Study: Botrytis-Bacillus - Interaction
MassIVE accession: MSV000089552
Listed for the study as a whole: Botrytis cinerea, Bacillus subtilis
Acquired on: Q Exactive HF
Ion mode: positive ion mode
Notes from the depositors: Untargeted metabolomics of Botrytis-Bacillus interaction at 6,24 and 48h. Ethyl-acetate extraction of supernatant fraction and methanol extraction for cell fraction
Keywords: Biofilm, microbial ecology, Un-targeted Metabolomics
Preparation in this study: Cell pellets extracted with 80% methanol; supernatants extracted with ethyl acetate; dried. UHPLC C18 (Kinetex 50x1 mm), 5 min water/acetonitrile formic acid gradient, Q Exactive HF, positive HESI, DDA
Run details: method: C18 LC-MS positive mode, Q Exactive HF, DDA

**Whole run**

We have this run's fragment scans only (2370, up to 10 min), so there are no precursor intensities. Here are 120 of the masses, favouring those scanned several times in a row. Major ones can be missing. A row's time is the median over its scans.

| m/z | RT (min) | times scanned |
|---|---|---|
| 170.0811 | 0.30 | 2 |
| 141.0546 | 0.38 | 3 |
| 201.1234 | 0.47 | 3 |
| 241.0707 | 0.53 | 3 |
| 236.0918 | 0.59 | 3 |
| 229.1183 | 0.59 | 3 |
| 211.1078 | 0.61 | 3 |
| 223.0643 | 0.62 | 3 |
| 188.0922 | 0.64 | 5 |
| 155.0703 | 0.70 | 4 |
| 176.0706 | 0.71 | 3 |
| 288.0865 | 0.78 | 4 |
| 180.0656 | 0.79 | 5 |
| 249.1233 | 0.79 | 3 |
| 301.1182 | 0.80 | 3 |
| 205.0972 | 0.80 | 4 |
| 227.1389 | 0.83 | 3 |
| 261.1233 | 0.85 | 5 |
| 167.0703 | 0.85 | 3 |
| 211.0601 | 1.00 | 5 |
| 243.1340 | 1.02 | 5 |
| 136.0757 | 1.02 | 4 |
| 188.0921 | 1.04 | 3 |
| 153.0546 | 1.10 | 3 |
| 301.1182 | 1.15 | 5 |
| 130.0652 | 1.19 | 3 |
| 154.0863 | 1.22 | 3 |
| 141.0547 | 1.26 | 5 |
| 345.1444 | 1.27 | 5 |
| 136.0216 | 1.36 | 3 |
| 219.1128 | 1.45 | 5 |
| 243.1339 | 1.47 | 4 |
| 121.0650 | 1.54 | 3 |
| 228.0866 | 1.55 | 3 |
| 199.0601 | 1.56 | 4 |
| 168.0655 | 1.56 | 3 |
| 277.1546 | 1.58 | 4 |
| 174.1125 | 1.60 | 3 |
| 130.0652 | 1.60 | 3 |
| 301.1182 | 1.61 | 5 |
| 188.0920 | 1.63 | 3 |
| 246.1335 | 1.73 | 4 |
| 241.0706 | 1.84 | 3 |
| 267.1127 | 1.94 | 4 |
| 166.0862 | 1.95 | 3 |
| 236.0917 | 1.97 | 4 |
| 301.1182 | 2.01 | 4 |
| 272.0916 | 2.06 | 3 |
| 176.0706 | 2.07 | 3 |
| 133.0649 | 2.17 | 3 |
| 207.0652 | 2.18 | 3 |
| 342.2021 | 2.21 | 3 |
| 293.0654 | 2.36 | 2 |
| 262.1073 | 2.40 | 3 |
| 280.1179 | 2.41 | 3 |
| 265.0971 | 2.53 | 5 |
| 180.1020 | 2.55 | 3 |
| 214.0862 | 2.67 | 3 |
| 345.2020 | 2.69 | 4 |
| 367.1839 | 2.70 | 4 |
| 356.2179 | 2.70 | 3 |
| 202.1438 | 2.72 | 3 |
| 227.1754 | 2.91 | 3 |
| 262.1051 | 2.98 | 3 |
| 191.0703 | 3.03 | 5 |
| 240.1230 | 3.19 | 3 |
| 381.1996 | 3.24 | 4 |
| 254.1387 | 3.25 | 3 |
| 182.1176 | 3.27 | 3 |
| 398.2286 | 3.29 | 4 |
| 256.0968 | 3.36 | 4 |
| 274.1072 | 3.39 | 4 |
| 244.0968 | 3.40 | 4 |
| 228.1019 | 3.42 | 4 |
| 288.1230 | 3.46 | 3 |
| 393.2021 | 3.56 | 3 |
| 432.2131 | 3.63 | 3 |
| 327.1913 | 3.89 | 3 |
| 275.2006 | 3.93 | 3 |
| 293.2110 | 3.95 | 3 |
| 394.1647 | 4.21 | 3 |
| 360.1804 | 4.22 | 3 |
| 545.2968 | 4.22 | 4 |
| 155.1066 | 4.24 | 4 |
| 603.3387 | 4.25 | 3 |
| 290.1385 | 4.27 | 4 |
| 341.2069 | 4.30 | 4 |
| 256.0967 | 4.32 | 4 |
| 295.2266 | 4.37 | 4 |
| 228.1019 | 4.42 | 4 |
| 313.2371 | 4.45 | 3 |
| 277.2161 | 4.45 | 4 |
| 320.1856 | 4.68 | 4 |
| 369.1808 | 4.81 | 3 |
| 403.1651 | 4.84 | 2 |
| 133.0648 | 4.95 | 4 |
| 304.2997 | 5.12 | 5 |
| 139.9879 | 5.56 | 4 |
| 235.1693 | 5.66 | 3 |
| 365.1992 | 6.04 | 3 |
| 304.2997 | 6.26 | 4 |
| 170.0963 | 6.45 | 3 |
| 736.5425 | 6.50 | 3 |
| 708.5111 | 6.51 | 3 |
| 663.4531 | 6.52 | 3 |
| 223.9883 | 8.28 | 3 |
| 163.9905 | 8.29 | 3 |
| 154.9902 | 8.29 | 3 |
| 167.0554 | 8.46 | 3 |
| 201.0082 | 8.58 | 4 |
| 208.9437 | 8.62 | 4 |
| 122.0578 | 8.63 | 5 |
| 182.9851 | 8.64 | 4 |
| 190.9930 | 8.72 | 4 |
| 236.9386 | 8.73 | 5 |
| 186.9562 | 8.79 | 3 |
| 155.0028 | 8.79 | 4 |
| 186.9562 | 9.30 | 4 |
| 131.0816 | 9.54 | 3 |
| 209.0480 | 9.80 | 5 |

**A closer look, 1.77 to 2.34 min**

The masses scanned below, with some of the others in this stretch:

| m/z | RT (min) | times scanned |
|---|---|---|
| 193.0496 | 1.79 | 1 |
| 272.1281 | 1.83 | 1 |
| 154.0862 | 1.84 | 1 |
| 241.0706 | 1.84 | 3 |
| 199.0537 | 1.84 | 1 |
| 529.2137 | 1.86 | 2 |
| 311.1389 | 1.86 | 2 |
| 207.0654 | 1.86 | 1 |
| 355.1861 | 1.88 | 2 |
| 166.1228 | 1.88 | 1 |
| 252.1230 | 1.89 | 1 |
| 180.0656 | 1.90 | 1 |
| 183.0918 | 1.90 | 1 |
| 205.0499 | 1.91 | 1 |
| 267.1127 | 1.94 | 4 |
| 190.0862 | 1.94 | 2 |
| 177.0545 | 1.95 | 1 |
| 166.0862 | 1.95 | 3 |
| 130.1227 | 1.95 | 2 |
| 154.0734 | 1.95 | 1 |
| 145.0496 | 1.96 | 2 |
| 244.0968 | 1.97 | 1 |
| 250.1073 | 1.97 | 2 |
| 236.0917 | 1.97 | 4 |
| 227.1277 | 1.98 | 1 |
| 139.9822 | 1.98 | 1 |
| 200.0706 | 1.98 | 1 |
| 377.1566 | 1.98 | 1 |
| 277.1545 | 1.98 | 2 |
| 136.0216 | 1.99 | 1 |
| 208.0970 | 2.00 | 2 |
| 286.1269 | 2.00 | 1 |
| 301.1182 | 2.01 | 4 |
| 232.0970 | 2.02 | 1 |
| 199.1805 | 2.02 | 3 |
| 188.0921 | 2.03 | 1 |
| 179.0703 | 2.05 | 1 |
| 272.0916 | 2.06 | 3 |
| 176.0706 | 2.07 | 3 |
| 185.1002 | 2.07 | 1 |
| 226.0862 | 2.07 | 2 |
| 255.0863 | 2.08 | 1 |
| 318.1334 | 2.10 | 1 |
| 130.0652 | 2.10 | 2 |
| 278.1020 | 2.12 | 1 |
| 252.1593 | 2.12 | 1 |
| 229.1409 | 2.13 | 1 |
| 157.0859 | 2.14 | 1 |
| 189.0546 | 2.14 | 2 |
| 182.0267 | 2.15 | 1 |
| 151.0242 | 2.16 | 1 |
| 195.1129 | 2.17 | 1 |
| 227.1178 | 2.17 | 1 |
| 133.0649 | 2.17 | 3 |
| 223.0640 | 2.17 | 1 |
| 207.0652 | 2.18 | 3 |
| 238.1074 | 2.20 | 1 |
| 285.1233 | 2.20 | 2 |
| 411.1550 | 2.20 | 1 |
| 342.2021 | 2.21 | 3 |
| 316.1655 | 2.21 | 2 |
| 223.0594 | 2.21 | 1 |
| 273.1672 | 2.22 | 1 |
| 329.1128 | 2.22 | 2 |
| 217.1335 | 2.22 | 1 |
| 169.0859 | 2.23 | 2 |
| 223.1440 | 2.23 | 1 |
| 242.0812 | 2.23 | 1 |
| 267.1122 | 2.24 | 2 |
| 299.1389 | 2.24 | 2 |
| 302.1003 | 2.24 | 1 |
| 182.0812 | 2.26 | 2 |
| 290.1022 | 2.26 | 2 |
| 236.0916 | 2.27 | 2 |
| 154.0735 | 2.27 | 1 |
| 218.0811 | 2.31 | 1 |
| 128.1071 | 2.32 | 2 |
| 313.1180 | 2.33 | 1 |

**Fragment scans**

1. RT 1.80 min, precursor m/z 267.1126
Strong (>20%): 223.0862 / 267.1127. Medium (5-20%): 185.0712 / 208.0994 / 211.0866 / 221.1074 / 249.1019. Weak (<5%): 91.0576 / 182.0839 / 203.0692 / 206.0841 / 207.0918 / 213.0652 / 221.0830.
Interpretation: The ion is C16H15N2O2+.
Candidates for C16H14N2O2 [M+H]+, with the chance of each:
  CC(O)C1Cc2nccc3c4ccccc4n(c23)C1=O: 23%
  CC(=O)CCC(=O)c1nccc2c1[nH]c1ccccc12 (in silico): 11%
  something else: 66%
Peak assignments:
  267.1127 = C16H15N2O2+ precursor
  249.1019 = C16H13N2O+ (H2O lost)
  223.0862 = C14H11N2O+ (C2H4O lost)
  221.1074 = C15H13N2+ (CH2O2 lost)
  211.0866 = C13H11N2O+ (C3H4O lost)
  208.0994 = C14H12N2+•
  207.0918 = C14H11N2+ (C2H4O2 lost)
  185.0712 = C11H9N2O+ (C5H6O lost)
  182.0839 = C12H10N2+•

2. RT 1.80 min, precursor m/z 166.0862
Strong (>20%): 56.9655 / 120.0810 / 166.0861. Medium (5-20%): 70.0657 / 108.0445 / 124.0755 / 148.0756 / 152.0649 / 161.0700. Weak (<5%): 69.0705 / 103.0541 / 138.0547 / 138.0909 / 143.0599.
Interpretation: Likely formula C9H11NO2 ([M+H]+, ion C9H12NO2+).
Candidates for C9H11NO2 [M+H]+, with the chance of each:
  Phenylalanine, NC(Cc1ccccc1)C(=O)O: 17%
  something else: 83%
Peak assignments:
  166.0861 = C9H12NO2+ precursor
  148.0756 = C9H10NO+ (H2O lost)
  124.0755 = C7H10NO+ (C2H2O lost)
  120.0810 = C8H10N+ (CH2O2 lost)
  108.0445 = C6H6NO+ (C3H6O lost)
  70.0657 = C4H8N+ (C5H4O2 lost)

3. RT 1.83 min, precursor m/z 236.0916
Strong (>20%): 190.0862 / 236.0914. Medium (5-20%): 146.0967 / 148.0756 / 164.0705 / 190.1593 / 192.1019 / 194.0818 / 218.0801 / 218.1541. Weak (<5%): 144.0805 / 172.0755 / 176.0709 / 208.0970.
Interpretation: Likely formula C12H13NO4 ([M+H]+, ion C12H14NO4+).
Peak assignments:
  236.0914 = C12H14NO4+ precursor
  208.0970 = C11H14NO3+ (CO lost)
  194.0818 = C10H12NO3+ (C2H2O lost)
  192.1019 = C11H14NO2+ (CO2 lost)
  190.0862 = C11H12NO2+ (CH2O2 lost)
  176.0709 = C10H10NO2+ (C2H4O2 lost)
  172.0755 = C11H10NO+ (CH2O2 + H2O lost)
  164.0705 = C9H10NO2+ (C3H4O2 lost)
  148.0756 = C9H10NO+ (C3H4O3 lost)
  146.0967 = C10H12N+ (C2H2O4 lost)
  144.0805 = C10H10N+ (C2H4O4 lost)

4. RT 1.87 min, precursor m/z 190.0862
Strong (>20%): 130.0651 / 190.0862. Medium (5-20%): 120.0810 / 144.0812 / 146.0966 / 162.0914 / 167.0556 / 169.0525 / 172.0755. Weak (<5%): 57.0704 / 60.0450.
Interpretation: The ion is C11H12NO2+. Possibly formed in the source.
Peak assignments:
  190.0862 = C11H12NO2+ precursor
  172.0755 = C11H10NO+ (H2O lost)
  162.0914 = C10H12NO+ (CO lost)
  146.0966 = C10H12N+ (CO2 lost)
  144.0812 = C10H10N+ (CH2O2 lost)
  130.0651 = C9H8N+ (C2H4O2 lost)
  120.0810 = C8H10N+ (C3H2O2 lost)
  60.0450 = C2H6NO+ (C9H6O lost)

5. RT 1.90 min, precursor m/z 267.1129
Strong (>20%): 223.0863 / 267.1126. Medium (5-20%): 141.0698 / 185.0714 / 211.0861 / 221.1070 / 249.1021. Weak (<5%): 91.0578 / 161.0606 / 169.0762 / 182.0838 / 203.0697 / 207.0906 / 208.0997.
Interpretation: The ion is C16H15N2O2+.
Candidates for C16H14N2O2 [M+H]+, with the chance of each:
  CC(O)C1Cc2nccc3c4ccccc4n(c23)C1=O: 23%
  CC(=O)CCC(=O)c1nccc2c1[nH]c1ccccc12 (in silico): 11%
  something else: 66%
Peak assignments:
  267.1126 = C16H15N2O2+ precursor
  249.1021 = C16H13N2O+ (H2O lost)
  223.0863 = C14H11N2O+ (C2H4O lost)
  221.1070 = C15H13N2+ (CH2O2 lost)
  211.0861 = C13H11N2O+ (C3H4O lost)
  185.0714 = C11H9N2O+ (C5H6O lost)
  169.0762 = C11H9N2+ (C5H6O2 lost)
  161.0606 = C10H9O2+ (C6H6N2 lost)
  141.0698 = C11H9+ (C5H6N2O2 lost)

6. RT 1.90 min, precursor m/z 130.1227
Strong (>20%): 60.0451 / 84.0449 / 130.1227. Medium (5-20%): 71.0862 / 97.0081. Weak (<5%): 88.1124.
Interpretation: Likely formula C7H15NO ([M+H]+, ion C7H16NO+).
Candidates for C7H15NO [M+H]+, with the chance of each:
  N-(2-methylbutyl)acetamide, CCC(C)CNC(C)=O: 11%
  N-pentylacetamide, CCCCCNC(C)=O: 9%
  N-(3-Methylbutyl)acetamide, CC(=O)NCCC(C)C: 7%
  something else: 73%
Peak assignments:
  130.1227 = C7H16NO+ precursor
  71.0862 = C5H11+ (C2H5NO lost)
  60.0451 = C2H6NO+ (C5H10 lost)

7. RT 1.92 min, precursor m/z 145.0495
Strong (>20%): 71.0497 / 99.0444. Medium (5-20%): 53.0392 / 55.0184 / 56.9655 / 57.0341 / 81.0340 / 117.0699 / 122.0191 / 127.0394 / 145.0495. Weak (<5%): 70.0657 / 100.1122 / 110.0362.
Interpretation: The ion is C6H9O4+. Possibly formed in the source.
Peak assignments:
  145.0495 = C6H9O4+ precursor
  127.0394 = C6H7O3+ (H2O lost)
  99.0444 = C5H7O2+ (CH2O2 lost)
  81.0340 = C5H5O+ (CH2O2 + H2O lost)
  71.0497 = C4H7O+ (C2H2O3 lost)
  57.0341 = C3H5O+ (C3H4O3 lost)
  55.0184 = C3H3O+ (C3H6O3 lost)
  53.0392 = C4H5+ (C2H4O4 lost)

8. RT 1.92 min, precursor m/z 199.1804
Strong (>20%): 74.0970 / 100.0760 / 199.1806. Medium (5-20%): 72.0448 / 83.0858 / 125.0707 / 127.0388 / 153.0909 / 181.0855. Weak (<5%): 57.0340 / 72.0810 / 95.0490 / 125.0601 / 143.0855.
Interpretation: Likely formula C11H22N2O ([M+H]+, ion C11H23N2O+).
Candidates for C11H22N2O [M+H]+, with the chance of each:
  3-cyclohexyl-1,1-diethylurea, CCN(CC)C(=O)NC1CCCCC1: 20%
  something else: 80%
Peak assignments:
  199.1806 = C11H23N2O+ precursor
  100.0760 = C5H10NO+ (C6H13N lost)
  83.0858 = C6H11+ (C5H12N2O lost)
  74.0970 = C4H12N+ (C7H11NO lost)
  72.0448 = C3H6NO+ (C8H17N lost)

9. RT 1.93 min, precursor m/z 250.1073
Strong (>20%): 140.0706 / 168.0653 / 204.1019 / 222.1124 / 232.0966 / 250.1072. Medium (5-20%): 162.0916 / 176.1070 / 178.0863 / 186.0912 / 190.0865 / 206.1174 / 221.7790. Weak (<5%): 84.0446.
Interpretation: The ion is C13H16NO4+.
Peak assignments:
  250.1072 = C13H16NO4+ precursor
  232.0966 = C13H14NO3+ (H2O lost)
  222.1124 = C12H16NO3+ (CO lost)
  206.1174 = C12H16NO2+ (CO2 lost)
  204.1019 = C12H14NO2+ (CH2O2 lost)
  190.0865 = C11H12NO2+ (C2H4O2 lost)
  186.0912 = C12H12NO+ (CH2O2 + H2O lost)
  178.0863 = C10H12NO2+ (C3H4O2 lost)
  176.1070 = C11H14NO+ (C2H2O3 lost)
  168.0653 = C8H10NO3+ (C5H6O lost)
  162.0916 = C10H12NO+ (C3H4O3 lost)
  140.0706 = C7H10NO2+ (C6H6O2 lost)

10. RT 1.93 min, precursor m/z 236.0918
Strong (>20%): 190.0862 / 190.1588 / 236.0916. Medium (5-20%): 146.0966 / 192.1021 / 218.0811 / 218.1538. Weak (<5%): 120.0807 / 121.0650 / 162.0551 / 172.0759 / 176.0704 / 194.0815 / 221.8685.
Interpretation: Likely formula C12H13NO4 ([M+H]+, ion C12H14NO4+).
Peak assignments:
  236.0916 = C12H14NO4+ precursor
  218.0811 = C12H12NO3+ (H2O lost)
  194.0815 = C10H12NO3+ (C2H2O lost)
  192.1021 = C11H14NO2+ (CO2 lost)
  190.0862 = C11H12NO2+ (CH2O2 lost)
  162.0551 = C9H8NO2+ (C3H6O2 lost)
  146.0966 = C10H12N+ (C2H2O4 lost)

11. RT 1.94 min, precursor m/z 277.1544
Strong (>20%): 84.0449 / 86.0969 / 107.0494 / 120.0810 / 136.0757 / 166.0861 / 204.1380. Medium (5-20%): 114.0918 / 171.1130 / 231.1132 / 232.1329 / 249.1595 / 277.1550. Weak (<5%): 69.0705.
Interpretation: The ion is C15H21N2O3+.
Candidates, with the chance of each:
  Cyclo(Tyr-Leu), CC(C)CC1NC(=O)C(Cc2ccc(O)cc2)NC1=O as [M+H]+: 22%
  CCC(C)C1NC(=O)C(Cc2ccc(O)cc2)NC1=O as [M+H]+: 21%
  H-Leu-Tyr-OH, CC(C)CC(N)C(=O)NC(Cc1ccc(O)cc1)C(=O)O as [M+H-H2O]+: 3%
  something else: 54%
Peak assignments:
  277.1550 = C15H21N2O3+ precursor
  249.1595 = C14H21N2O2+ (CO lost)
  232.1329 = C14H18NO2+ (CH3NO lost)
  231.1132 = C13H15N2O2+ (C2H6O lost)
  204.1380 = C13H18NO+ (C2H3NO2 lost)
  171.1130 = C8H15N2O2+ (C7H6O lost)
  166.0861 = C9H12NO2+ (C6H9NO lost)
  136.0757 = C8H10NO+ (C7H11NO2 lost)
  120.0810 = C8H10N+ (C7H11NO3 lost)
  114.0918 = C6H12NO+ (C9H9NO2 lost)
  107.0494 = C7H7O+ (C8H14N2O2 lost)
  86.0969 = C5H12N+ (C10H9NO3 lost)
  84.0449 = C4H6NO+ (C11H15NO2 lost)
  69.0705 = C5H9+

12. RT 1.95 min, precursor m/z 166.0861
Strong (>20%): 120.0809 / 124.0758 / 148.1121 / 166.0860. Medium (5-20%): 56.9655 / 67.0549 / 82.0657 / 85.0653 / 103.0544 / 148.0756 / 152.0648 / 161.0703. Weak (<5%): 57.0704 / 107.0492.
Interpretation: The ion is C9H12NO2+.
Peak assignments:
  166.0860 = C9H12NO2+ precursor
  148.0756 = C9H10NO+ (H2O lost)
  124.0758 = C7H10NO+ (C2H2O lost)
  120.0809 = C8H10N+ (CH2O2 lost)
  107.0492 = C7H7O+ (C2H5NO lost)
  103.0544 = C8H7+ (CH5NO2 lost)
  85.0653 = C5H9O+ (C4H3NO lost)
  82.0657 = C5H8N+ (C4H4O2 lost)
  67.0549 = C5H7+ (C4H5NO2 lost)
  57.0704 = C4H9+ (C5H3NO2 lost)

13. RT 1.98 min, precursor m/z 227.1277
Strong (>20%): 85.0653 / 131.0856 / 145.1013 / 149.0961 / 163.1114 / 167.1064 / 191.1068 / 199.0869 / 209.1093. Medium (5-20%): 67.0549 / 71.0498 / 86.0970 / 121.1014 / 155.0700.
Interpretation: Neutral losses: 2 H2O to 191.1068, C2H4O2 to 167.1064, CH2O2 + H2O to 163.1114. Small ions: 149.0961 C10H13O+, 121.1014 C9H13+, 86.0970 C5H12N+, 85.0653 C5H9O+. Possible markers: 86.0970 (leucine or isoleucine immonium).

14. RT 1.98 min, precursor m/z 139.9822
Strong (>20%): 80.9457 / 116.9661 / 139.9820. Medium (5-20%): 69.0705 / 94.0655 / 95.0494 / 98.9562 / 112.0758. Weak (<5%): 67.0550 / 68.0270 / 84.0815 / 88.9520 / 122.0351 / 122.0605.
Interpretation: No confident match or formula.

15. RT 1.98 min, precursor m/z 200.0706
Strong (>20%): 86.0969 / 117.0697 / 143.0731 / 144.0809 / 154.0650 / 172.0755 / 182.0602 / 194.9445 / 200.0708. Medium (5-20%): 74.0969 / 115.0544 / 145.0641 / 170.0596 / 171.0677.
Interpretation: The ion is C12H10NO2+.
Peak assignments:
  200.0708 = C12H10NO2+ precursor
  182.0602 = C12H8NO+ (H2O lost)
  172.0755 = C11H10NO+ (CO lost)
  171.0677 = C11H9NO+•
  170.0596 = C11H8NO+ (CH2O lost)
  154.0650 = C11H8N+ (CH2O2 lost)
  145.0641 = C10H9O+ (C2HNO lost)
  144.0809 = C10H10N+ (C2O2 lost)
  143.0731 = C10H9N+•
  117.0697 = C9H9+ (C3HNO2 lost)
  115.0544 = C9H7+ (C3H3NO2 lost)

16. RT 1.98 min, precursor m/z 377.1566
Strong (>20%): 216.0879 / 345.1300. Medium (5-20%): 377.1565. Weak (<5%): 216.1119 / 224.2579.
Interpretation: [M+H]+ of C16H20N6O5; best candidate, uncertain: COC(=O)NC(CCc1c(C)nc2n(C)c3nc[nH]c3c(=O)n12)C(=O)OC. This scan alone may not settle the call.
Candidates for C16H20N6O5 [M+H]+, with the chance of each:
  COC(=O)NC(CCc1c(C)nc2n(C)c3nc[nH]c3c(=O)n12)C(=O)OC: 69%
  something else: 31%

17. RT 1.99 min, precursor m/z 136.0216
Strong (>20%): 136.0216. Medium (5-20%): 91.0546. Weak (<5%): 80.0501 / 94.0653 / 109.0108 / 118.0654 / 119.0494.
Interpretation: Ion formula probably C7H6NS+.

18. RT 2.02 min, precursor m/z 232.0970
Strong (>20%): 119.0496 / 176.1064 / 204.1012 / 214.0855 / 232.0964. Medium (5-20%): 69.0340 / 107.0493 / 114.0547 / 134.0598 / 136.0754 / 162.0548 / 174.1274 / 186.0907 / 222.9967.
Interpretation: Ion formula probably C13H14NO3+. This ion alone may not settle the call.
Peak assignments:
  232.0964 = C13H14NO3+ precursor
  176.1064 = C11H14NO+ (C2O2 lost)
  162.0548 = C9H8NO2+ (C4H6O lost)
  136.0754 = C8H10NO+ (C5H4O2 lost)
  134.0598 = C8H8NO+ (C5H6O2 lost)
  119.0496 = C8H7O+ (C5H7NO2 lost)
  114.0547 = C5H8NO2+ (C8H6O lost)
  107.0493 = C7H7O+ (C6H7NO2 lost)
  69.0340 = C4H5O+ (C9H9NO2 lost)

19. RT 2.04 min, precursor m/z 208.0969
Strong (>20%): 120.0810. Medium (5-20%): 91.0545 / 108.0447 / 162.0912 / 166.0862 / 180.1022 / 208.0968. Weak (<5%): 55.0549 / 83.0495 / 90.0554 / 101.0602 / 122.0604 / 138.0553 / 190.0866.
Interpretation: Level 3: C11H13NO3 | [M+H]+ | N-acetylphenylalanine or isomer | CC(O)=NC(Cc1ccccc1)C(=O)O.
Peak assignments:
  208.0968 = C11H14NO3+ precursor
  166.0862 = C9H12NO2+ (C2H2O lost)
  162.0912 = C10H12NO+ (CH2O2 lost)
  120.0810 = C8H10N+ (C3H4O3 lost)

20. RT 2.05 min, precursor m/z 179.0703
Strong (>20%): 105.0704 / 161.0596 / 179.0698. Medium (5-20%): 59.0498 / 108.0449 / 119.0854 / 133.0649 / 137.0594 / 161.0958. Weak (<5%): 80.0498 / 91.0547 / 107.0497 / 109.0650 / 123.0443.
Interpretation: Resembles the [M+H]+ spectrum of 1H-2-benzopyran-1-one, 6,8-dihydroxy-3-methyl- (Cc1cc2cc(O)cc(O)c2c(=O)o1, m/z 193.0495); the precursor differs by +H2 -O. (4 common, 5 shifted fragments) Formula C10H10O3, [M+H]+. The scaffold is a hypothesis.
Peak assignments:
  179.0698 = C10H11O3+ precursor
  161.0596 = C10H9O2+ (H2O lost)
  137.0594 = C8H9O2+ (C2H2O lost)
  133.0649 = C9H9O+ (CH2O2 lost)
  123.0443 = C7H7O2+ (C3H4O lost)
  109.0650 = C7H9O+ (C3H2O2 lost)
  107.0497 = C7H7O+ (C3H4O2 lost)
  105.0704 = C8H9+ (C2H2O3 lost)

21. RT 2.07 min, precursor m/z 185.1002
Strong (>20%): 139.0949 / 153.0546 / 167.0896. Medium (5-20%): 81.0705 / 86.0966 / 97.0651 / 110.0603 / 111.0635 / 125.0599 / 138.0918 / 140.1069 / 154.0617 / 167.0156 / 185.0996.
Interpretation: The ion is C9H14NO3+. What was isolated is the M+1 isotope of that ion.

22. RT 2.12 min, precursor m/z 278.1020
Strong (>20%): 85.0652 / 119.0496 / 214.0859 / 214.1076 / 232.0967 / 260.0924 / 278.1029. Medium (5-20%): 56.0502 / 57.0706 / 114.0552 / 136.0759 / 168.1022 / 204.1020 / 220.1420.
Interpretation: The ion is C14H16NO5+.
Candidates for C14H15NO5 [M+H]+, with the chance of each:
  CC1CC(=O)N(C(Cc2ccc(O)cc2)C(=O)O)C1=O: 32%
  O=C(O)C(Cc1ccc(O)cc1)N1C(=O)CCCC1=O: 6%
  something else: 62%
Peak assignments:
  278.1029 = C14H16NO5+ precursor
  260.0924 = C14H14NO4+ (H2O lost)
  232.0967 = C13H14NO3+ (CH2O2 lost)
  214.0859 = C13H12NO2+ (CH2O2 + H2O lost)
  204.1020 = C12H14NO2+ (C2H2O3 lost)
  136.0759 = C8H10NO+ (C6H6O4 lost)
  119.0496 = C8H7O+ (C6H9NO4 lost)
  114.0552 = C5H8NO2+ (C9H8O3 lost)
  85.0652 = C5H9O+ (C9H7NO4 lost)
  57.0706 = C4H9+
  56.0502 = C3H6N+

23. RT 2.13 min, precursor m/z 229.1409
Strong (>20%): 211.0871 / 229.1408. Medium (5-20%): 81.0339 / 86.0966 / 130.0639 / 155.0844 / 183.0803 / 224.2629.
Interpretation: Small ions: 86.0966 C5H12N+. Possible markers: 86.0966 (leucine or isoleucine immonium).

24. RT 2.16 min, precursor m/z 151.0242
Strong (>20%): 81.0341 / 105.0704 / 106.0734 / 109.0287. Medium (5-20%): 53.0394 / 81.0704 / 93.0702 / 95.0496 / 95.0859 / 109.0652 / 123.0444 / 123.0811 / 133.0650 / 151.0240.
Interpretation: Small ions: 81.0341 C5H5O+.

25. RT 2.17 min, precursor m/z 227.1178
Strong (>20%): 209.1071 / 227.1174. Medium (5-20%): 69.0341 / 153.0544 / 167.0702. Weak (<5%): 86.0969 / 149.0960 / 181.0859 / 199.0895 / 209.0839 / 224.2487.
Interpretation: The ion is C14H15N2O+.
Peak assignments:
  227.1174 = C14H15N2O+ precursor
  209.1071 = C14H13N2+ (H2O lost)
  69.0341 = C4H5O+ (C10H10N2 lost)

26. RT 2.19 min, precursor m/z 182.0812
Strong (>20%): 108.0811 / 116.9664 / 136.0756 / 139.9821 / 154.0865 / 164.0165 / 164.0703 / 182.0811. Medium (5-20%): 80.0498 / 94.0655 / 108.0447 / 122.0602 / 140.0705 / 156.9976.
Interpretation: The ion is C9H12NO3+.
Peak assignments:
  182.0811 = C9H12NO3+ precursor
  164.0703 = C9H10NO2+ (H2O lost)
  154.0865 = C8H12NO2+ (CO lost)
  140.0705 = C7H10NO2+ (C2H2O lost)
  136.0756 = C8H10NO+ (CH2O2 lost)
  122.0602 = C7H8NO+ (C2H4O2 lost)
  108.0811 = C7H10N+ (C2H2O3 lost)
  108.0447 = C6H6NO+ (C3H6O2 lost)
  94.0655 = C6H8N+ (C3H4O3 lost)
  80.0498 = C5H6N+ (C4H6O3 lost)

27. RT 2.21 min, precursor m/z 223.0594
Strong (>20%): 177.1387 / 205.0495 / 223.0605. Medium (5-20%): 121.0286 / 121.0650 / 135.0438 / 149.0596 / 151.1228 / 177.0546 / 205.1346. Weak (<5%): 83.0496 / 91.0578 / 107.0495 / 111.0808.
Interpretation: Likely formula C11H10O5 ([M+H]+, ion C11H11O5+).
Peak assignments:
  223.0605 = C11H11O5+ precursor
  205.0495 = C11H9O4+ (H2O lost)
  177.0546 = C10H9O3+ (CH2O2 lost)
  149.0596 = C9H9O2+ (C2H2O3 lost)
  135.0438 = C8H7O2+ (C3H4O3 lost)
  121.0650 = C8H9O+ (C3H2O4 lost)
  121.0286 = C7H5O2+ (C4H6O3 lost)

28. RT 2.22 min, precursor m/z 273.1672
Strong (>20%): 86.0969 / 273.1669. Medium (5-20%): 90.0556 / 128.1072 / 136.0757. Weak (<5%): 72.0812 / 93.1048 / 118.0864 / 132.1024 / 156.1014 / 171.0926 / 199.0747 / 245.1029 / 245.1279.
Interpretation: Small ions: 136.0757 C8H10NO+, 128.1072 C7H14NO+, 86.0969 C5H12N+, 72.0812 C4H10N+. Possible markers: 136.0757 (tyrosine immonium), 86.0969 (leucine or isoleucine immonium).

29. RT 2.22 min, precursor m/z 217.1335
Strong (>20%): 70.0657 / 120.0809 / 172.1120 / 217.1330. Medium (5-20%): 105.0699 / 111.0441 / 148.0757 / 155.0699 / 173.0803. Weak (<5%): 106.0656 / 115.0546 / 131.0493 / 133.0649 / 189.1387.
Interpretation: Likely formula C13H16N2O ([M+H]+, ion C13H17N2O+).
Peak assignments:
  217.1330 = C13H17N2O+ precursor
  172.1120 = C12H14N+ (CH3NO lost)
  148.0757 = C9H10NO+ (C4H7N lost)
  120.0809 = C8H10N+ (C5H7NO lost)
  106.0656 = C7H8N+ (C6H9NO lost)
  105.0699 = C8H9+ (C5H8N2O lost)
  70.0657 = C4H8N+ (C9H9NO lost)

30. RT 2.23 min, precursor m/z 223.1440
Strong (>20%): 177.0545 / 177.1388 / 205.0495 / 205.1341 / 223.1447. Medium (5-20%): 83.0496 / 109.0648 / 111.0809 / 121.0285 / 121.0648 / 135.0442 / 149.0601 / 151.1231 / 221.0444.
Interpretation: The ion is C12H19N2O2+.
Peak assignments:
  223.1447 = C12H19N2O2+ precursor
  205.1341 = C12H17N2O+ (H2O lost)
  177.1388 = C11H17N2+ (CH2O2 lost)
  151.1231 = C9H15N2+ (C3H4O2 lost)
  149.0601 = C9H9O2+ (C3H10N2 lost)
  135.0442 = C8H7O2+ (C4H12N2 lost)
  121.0648 = C8H9O+ (C4H10N2O lost)
  121.0285 = C7H5O2+ (C5H14N2 lost)
  111.0809 = C7H11O+ (C5H8N2O lost)
  109.0648 = C7H9O+ (C5H10N2O lost)
  83.0496 = C5H7O+ (C7H12N2O lost)

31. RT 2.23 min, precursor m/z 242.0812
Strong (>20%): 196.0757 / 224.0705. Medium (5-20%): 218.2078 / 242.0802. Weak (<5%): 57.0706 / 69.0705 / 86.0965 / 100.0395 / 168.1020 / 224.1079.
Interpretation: Likely formula C14H11NO3 ([M+H]+, ion C14H12NO3+).
Candidates for C14H11NO3 [M+H]+, with the chance of each:
  2-(2-formylanilino)benzoic acid, O=Cc1ccccc1Nc1ccccc1C(=O)O: 48%
  2-(10H-phenoxazin-1-yl)acetic acid, O=C(O)Cc1cccc2c1Nc1ccccc1O2: 3%
  something else: 49%
Peak assignments:
  242.0802 = C14H12NO3+ precursor
  224.0705 = C14H10NO2+ (H2O lost)
  196.0757 = C13H10NO+ (CH2O2 lost)

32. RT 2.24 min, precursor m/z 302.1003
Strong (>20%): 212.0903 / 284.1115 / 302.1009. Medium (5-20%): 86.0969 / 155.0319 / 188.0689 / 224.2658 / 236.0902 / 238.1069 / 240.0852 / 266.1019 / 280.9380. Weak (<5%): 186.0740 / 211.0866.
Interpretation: Ion formula probably C14H17NNaO5+. This ion alone may not settle the call.

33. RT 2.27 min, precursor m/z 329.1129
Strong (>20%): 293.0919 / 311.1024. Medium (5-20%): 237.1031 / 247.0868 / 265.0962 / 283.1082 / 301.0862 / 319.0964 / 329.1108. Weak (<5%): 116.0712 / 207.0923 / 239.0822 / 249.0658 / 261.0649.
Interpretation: Likely formula C17H16N2O5 ([M+H]+, ion C17H17N2O5+).
Peak assignments:
  329.1108 = C17H17N2O5+ precursor
  311.1024 = C17H15N2O4+ (H2O lost)
  293.0919 = C17H13N2O3+ (2 H2O lost)
  283.1082 = C16H15N2O3+ (CH2O2 lost)
  247.0868 = C16H11N2O+
  239.0822 = C14H11N2O2+ (C3H6O3 lost)
  237.1031 = C15H13N2O+ (C2H4O4 lost)
  116.0712 = C5H10NO2+

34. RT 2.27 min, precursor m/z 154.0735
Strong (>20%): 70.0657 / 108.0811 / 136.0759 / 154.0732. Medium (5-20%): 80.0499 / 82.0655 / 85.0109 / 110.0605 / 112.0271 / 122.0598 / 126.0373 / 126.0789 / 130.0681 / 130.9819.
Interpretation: Small ions: 110.0605 C6H8NO+, 108.0811 C7H10N+, 82.0655 C5H8N+, 80.0499 C5H6N+.

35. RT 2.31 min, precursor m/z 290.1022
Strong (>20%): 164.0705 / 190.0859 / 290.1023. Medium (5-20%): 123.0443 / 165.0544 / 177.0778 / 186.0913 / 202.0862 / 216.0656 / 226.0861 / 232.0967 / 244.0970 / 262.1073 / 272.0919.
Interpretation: The ion is C15H16NO5+.
Peak assignments:
  290.1023 = C15H16NO5+ precursor
  272.0919 = C15H14NO4+ (H2O lost)
  262.1073 = C14H16NO4+ (CO lost)
  244.0970 = C14H14NO3+ (CH2O2 lost)
  232.0967 = C13H14NO3+ (C2H2O2 lost)
  226.0861 = C14H12NO2+ (CH2O2 + H2O lost)
  216.0656 = C12H10NO3+ (C3H6O2 lost)
  202.0862 = C12H12NO2+ (C3H4O3 lost)
  190.0859 = C11H12NO2+ (C4H4O3 lost)
  186.0913 = C12H12NO+ (C3H4O4 lost)
  165.0544 = C9H9O3+ (C6H7NO2 lost)
  164.0705 = C9H10NO2+ (C6H6O3 lost)
  123.0443 = C7H7O2+ (C8H9NO3 lost)

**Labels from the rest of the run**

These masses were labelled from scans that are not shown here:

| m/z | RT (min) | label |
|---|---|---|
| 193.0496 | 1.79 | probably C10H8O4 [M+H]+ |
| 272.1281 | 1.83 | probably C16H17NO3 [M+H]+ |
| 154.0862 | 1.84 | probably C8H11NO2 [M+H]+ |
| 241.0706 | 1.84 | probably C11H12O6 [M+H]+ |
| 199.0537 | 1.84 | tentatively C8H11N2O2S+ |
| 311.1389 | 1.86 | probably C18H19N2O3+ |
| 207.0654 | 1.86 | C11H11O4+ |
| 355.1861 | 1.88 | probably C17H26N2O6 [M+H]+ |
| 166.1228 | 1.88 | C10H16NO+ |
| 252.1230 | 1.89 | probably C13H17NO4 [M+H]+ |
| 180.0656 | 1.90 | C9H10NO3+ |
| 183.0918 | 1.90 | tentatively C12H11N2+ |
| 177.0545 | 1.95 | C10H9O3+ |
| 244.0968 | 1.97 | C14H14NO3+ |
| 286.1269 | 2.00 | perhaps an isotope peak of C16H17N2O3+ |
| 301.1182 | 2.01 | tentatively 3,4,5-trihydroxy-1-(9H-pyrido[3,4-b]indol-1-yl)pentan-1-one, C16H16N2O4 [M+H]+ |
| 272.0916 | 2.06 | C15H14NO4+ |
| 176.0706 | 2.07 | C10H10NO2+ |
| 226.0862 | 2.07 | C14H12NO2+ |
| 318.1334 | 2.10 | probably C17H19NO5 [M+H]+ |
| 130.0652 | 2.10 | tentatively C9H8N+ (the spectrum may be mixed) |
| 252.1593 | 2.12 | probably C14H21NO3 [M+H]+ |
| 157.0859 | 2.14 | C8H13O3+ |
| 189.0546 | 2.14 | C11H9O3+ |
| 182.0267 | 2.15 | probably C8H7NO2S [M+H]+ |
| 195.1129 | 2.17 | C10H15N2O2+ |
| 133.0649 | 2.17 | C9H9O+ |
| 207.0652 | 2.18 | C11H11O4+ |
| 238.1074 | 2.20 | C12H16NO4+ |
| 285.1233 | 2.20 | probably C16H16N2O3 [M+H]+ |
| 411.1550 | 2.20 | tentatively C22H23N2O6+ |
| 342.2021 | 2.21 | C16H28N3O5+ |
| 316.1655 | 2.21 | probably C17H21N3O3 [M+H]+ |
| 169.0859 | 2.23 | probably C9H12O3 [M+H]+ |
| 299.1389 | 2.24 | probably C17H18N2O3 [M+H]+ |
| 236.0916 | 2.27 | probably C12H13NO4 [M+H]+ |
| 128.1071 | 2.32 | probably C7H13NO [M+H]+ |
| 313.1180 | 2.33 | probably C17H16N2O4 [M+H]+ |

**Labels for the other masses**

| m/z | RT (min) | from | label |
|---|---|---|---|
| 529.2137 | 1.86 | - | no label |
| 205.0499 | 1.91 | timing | probably [M+H-2H2O]+ of the molecule that gives 241.0706 (C11H12O6) |
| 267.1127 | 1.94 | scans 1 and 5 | C16H15N2O2+ |
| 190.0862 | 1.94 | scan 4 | C11H12NO2+ |
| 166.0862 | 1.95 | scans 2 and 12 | probably C9H11NO2 [M+H]+ |
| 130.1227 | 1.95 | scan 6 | probably C7H15NO [M+H]+ |
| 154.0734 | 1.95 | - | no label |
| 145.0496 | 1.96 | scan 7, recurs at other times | C6H9O4+ (perhaps background, or a peak's tail) |
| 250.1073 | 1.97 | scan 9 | C13H16NO4+ |
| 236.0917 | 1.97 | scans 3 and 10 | probably C12H13NO4 [M+H]+ |
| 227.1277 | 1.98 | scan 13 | no label |
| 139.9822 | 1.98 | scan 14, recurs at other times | no label (perhaps background, or a peak's tail) |
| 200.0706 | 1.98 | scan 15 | C12H10NO2+ |
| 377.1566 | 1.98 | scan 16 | tentatively COC(=O)NC(CCc1c(C)nc2n(C)c3nc[nH]c3c(=O)n12)C(=O)OC, C16H20N6O5 [M+H]+ |
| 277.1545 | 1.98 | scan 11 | C15H21N2O3+ |
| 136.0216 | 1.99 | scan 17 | tentatively C7H6NS+ |
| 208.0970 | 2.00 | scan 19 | tentatively N-acetylphenylalanine or an isomer, C11H13NO3 [M+H]+ |
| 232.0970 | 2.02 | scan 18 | tentatively C13H14NO3+ |
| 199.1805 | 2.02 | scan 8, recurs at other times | probably C11H22N2O [M+H]+ (perhaps background, or a peak's tail) |
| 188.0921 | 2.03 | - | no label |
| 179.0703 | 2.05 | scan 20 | probably C10H10O3 [M+H]+ |
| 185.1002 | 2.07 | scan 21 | perhaps an isotope peak of C9H14NO3+ |
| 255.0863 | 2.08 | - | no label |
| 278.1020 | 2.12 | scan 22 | C14H16NO5+ |
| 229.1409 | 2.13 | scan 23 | no label |
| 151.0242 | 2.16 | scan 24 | no label |
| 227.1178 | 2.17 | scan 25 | C14H15N2O+ |
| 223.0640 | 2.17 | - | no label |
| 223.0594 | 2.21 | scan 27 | probably C11H10O5 [M+H]+ |
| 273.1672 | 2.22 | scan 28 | no label |
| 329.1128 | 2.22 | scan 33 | probably C17H16N2O5 [M+H]+ |
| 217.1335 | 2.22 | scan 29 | probably C13H16N2O [M+H]+ |
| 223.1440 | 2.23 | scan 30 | C12H19N2O2+ |
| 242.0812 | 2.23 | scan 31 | probably C14H11NO3 [M+H]+ |
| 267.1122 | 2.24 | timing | probably [M+H-H2O]+ of the molecule that gives 285.1233 (C16H16N2O3) |
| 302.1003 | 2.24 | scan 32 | tentatively C14H17NNaO5+ |
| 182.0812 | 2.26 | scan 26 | C9H12NO3+ |
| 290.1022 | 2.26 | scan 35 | C15H16NO5+ |
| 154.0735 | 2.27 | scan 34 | no label |
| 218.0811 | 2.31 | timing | probably [M+H-H2O]+ of the molecule that gives 236.0916 (C12H13NO4) |

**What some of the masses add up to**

- At 1.84 min, 2 masses probably come from one molecule, C11H12O6: 241.0706 [M+H]+ and 205.0499 [M+H-2H2O]+.
- At 2.20 min, 2 masses probably come from one molecule, C16H16N2O3: 285.1233 [M+H]+ and 267.1122 [M+H-H2O]+.
- At 2.27 min, 2 masses probably come from one molecule, C12H13NO4: 236.0916 [M+H]+ and 218.0811 [M+H-H2O]+.